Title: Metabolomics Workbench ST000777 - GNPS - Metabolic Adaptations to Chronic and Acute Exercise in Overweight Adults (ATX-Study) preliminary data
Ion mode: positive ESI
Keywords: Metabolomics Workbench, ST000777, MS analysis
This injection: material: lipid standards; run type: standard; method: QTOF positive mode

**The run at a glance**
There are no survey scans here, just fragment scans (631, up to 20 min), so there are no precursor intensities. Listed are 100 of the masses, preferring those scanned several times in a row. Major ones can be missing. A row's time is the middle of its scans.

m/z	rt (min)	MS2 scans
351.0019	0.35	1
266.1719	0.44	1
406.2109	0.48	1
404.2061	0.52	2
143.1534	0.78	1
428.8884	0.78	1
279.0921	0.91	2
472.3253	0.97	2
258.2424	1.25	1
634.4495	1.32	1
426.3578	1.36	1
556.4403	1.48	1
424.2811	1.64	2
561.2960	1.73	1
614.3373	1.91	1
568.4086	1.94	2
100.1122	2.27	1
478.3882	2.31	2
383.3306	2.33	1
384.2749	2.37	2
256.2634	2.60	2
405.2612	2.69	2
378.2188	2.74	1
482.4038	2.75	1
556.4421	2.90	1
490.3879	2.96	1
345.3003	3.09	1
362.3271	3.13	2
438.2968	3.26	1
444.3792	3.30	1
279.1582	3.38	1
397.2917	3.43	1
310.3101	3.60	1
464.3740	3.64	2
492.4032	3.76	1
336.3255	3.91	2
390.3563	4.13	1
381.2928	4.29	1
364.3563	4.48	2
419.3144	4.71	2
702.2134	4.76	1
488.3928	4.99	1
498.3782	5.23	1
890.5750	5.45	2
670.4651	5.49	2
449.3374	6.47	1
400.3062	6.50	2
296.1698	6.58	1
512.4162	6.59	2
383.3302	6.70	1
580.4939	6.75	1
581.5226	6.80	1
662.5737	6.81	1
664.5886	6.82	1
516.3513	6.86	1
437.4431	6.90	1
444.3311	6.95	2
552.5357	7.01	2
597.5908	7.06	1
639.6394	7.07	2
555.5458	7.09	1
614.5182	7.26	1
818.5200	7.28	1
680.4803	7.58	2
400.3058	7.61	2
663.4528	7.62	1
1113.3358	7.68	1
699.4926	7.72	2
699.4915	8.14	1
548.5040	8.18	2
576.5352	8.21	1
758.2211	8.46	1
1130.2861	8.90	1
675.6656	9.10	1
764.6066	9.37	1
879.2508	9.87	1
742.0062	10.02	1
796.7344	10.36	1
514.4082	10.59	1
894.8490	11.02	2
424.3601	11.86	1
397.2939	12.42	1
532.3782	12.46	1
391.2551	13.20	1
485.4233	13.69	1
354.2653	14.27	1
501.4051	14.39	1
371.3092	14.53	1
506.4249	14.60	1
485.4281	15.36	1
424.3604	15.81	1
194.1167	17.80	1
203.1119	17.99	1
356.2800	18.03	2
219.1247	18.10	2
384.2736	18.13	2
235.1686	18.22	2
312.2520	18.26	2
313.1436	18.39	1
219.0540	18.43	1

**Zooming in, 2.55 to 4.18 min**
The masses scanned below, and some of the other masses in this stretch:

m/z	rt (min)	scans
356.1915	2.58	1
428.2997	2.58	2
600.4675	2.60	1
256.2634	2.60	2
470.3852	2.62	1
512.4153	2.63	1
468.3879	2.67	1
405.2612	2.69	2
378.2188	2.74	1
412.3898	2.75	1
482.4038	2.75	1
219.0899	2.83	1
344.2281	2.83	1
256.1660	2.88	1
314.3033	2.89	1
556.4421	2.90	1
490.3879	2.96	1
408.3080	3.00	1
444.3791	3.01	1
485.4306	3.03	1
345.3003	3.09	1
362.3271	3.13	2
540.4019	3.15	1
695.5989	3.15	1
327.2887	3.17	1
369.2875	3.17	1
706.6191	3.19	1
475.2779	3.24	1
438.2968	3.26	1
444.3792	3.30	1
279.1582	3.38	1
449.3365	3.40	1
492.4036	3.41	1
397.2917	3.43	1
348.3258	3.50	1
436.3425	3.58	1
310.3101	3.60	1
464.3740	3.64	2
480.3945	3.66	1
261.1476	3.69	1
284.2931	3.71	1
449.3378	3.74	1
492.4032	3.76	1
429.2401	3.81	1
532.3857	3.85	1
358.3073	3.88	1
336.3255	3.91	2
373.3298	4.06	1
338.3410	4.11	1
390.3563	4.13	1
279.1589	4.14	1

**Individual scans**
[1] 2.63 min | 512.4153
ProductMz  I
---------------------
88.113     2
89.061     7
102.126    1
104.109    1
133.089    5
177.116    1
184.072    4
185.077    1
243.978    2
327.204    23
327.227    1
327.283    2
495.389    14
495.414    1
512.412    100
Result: Composition C26H58NO8+; not identified further. Estimated probability 0.99. Likely class: Organooxygen compounds.
Peak assignments: 89.061 = C4H9O2+ | 327.204 = C14H31O8+ | 495.389 = C26H55O8+ | 512.412 = C26H58NO8+ (precursor)

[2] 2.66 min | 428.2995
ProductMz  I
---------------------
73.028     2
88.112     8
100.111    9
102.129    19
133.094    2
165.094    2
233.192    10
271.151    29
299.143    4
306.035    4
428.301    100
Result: Low-mass fragments fit 102.129 C6H16N+, 100.111 C6H14N+, 88.112 C5H14N+, 73.028 C3H5O2+. Formula: undetermined. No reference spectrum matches.

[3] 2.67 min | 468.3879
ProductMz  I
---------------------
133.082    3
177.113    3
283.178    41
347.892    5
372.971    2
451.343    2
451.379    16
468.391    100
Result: Composition C24H54NO7+; not identified further. This scan alone may not settle the call.

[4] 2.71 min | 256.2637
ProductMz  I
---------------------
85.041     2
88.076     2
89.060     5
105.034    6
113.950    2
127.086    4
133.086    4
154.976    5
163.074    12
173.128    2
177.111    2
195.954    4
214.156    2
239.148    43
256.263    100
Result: Ion formula probably C16H34NO+.

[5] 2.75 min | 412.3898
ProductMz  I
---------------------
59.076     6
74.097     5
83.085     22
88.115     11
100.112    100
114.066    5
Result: Low-mass fragments fit 100.112 C6H14N+, 83.085 C6H11+, 74.097 C4H12N+. Candidate ion formulas, none certain: C24H50N3O2+, score 0.41; C29H50N+, score 0.18. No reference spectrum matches.

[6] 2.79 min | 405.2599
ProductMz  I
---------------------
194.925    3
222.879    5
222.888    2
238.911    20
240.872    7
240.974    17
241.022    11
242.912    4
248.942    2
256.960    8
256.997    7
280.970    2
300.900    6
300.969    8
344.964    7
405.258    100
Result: Ion formula probably C22H38NaO5+. This ion alone may not settle the call.

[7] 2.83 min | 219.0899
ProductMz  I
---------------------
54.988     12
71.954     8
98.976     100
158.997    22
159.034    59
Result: Reads as metal adduct ion. Estimated probability 0.71.

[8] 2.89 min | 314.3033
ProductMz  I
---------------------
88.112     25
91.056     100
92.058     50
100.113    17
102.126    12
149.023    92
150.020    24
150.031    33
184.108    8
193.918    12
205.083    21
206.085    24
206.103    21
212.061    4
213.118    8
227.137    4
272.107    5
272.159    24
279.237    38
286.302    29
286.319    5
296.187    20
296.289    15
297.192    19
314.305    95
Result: Ion formula probably C19H40NO2+. This scan alone may not settle the call. Much of the strong signal is not assigned to this ion.

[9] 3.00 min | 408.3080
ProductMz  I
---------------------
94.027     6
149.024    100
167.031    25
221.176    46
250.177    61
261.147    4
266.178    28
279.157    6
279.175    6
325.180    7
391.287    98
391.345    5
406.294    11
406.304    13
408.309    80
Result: Likely formula C24H38O4 ([M+NH4]+, ion C24H42NO4+). Estimated probability 0.85. Likely class: Benzene and substituted derivatives.
Peak assignments: 149.024 = C8H5O3+ | 221.176 = C11H25O4+ | 279.157 = C16H23O4+ | 391.287 = C24H39O4+ | 408.309 = C24H42NO4+ (precursor)

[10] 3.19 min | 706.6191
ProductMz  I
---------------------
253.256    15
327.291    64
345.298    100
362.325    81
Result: A weak lead: MG 17:0, C20H40O4, [2M+NH4]+. This ion alone may not settle the call. Estimated probability 0.60.
Peak assignments: 327.291 = C20H39O3+ | 345.298 = C20H41O4+ | 362.325 = C20H44NO4+

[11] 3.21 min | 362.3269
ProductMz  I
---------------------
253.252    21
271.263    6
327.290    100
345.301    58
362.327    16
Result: Comes out with scan 10, and together they fit one molecule, C20H40O4, as [2M+NH4]+ there and [M+NH4]+ here. That would make the ion C20H44NO4+.
Peak assignments: 253.252 = C17H33O+ | 271.263 = C17H35O2+ | 327.290 = C20H39O3+ | 345.301 = C20H41O4+ | 362.327 = C20H44NO4+ (precursor)

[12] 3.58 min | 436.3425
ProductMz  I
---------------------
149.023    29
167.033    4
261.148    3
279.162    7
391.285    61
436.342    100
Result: Likely formula C26H42O4 ([M+NH4]+, ion C26H46NO4+). Estimated probability 0.94. Likely class: Benzene and substituted derivatives.
Peak assignments: 149.023 = C8H5O3+ | 167.033 = C8H7O4+ | 279.162 = C16H23O4+ | 391.285 = C24H39O4+ | 436.342 = C26H46NO4+ (precursor)

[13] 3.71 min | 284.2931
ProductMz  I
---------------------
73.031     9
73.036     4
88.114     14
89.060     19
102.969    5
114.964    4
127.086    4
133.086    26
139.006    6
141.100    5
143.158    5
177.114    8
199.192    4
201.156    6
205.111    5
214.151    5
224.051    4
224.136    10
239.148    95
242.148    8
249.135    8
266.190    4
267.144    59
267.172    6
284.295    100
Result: Ion formula probably C18H38NO+. Much of the strong signal is not assigned to this ion.

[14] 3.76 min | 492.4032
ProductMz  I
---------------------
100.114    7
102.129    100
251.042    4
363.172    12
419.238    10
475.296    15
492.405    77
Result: Ion formula probably C30H54NO4+. This scan alone may not settle the call. Estimated probability 0.80.

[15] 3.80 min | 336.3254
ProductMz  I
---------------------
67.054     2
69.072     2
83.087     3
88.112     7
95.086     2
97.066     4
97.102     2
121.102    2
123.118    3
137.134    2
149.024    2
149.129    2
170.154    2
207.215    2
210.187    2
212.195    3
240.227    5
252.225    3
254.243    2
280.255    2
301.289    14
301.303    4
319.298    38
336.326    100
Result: Ion formula probably C22H42NO+. Estimated probability 0.83.
Peak assignments: 67.054 = C5H7+ | 88.112 = C5H14N+ | 95.086 = C7H11+ | 97.102 = C7H13+ | 121.102 = C9H13+ | 123.118 = C9H15+ | 137.134 = C10H17+ | 170.154 = C10H20NO+ | 301.289 = C22H37+ | 319.298 = C22H39O+ | 336.326 = C22H42NO+ (precursor)

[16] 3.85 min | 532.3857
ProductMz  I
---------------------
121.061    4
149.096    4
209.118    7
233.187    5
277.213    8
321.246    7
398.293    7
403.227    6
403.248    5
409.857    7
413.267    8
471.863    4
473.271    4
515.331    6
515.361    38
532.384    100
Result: Precursor loses NH3 to 515.361. Formula: undetermined. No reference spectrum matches.

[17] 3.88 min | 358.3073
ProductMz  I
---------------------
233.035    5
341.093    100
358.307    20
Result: Ion formula probably C22H41NNaO+. This ion alone may not settle the call. Much of the strong signal is not assigned to this ion.

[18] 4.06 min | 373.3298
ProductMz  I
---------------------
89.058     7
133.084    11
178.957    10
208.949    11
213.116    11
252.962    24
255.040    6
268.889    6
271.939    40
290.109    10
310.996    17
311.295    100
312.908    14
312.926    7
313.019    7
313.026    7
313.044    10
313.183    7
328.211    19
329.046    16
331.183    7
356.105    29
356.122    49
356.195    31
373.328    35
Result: Ion formula probably C22H45O4+.

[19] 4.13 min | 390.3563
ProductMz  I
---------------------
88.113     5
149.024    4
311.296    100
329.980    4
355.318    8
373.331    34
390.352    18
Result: Composition C22H48NO4+; not identified further. Estimated probability 1.00.
Peak assignments: 311.296 = C20H39O2+ | 355.318 = C22H43O3+ | 373.331 = C22H45O4+

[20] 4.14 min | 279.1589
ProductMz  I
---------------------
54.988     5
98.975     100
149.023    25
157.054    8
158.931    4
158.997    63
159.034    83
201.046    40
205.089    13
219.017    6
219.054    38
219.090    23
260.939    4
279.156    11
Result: Probably not a sample metabolite as such: calcium adduct ion, CaC10H27N2O4+. Estimated probability 0.73.

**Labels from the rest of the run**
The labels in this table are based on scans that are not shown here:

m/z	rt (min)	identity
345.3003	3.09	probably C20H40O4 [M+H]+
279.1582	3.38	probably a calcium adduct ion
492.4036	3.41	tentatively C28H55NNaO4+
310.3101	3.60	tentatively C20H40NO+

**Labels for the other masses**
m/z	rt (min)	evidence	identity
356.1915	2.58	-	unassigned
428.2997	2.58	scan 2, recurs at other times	unassigned (perhaps background, or a peak's tail)
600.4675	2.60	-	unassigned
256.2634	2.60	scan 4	tentatively C16H34NO+
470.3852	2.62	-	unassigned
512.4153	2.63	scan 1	C26H58NO8+
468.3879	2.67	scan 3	probably C24H54NO7+
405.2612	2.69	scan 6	tentatively C22H38NaO5+
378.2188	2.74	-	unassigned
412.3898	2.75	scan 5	unassigned
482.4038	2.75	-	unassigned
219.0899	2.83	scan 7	probably a metal adduct ion
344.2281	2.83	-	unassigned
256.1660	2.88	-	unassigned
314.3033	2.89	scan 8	tentatively C19H40NO2+ (the spectrum may be mixed)
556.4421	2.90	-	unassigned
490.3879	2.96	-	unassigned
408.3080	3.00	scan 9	probably C24H38O4 [M+NH4]+
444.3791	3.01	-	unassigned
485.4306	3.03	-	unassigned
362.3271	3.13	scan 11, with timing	probably [M+NH4]+ of the molecule that gives 706.6191 (tentatively MG 17:0)
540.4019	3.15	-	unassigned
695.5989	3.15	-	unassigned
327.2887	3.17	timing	probably [M+H-H2O]+ of the molecule that gives 706.6191 (tentatively MG 17:0)
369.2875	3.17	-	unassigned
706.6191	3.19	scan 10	tentatively MG 17:0, C20H40O4 [2M+NH4]+
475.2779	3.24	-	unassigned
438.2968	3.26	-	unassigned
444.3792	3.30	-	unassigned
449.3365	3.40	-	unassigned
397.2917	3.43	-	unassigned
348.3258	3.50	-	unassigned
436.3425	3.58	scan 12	probably C26H42O4 [M+NH4]+
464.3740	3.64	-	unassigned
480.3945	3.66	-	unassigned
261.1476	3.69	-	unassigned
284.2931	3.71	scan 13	tentatively C18H38NO+ (the spectrum may be mixed)
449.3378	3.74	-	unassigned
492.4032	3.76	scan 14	tentatively C30H54NO4+
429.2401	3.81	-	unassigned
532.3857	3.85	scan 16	unassigned
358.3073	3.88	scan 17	tentatively C22H41NNaO+ (the spectrum may be mixed)
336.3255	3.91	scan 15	tentatively C22H42NO+
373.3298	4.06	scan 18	tentatively C22H45O4+
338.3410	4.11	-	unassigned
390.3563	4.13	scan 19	C22H48NO4+
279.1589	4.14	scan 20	probably a calcium adduct ion

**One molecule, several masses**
- At 3.19 min, 3 masses probably come from one molecule, tentatively MG 17:0 (C20H40O4): 706.6191 [2M+NH4]+, 362.3271 [M+NH4]+ and 327.2887 [M+H-H2O]+.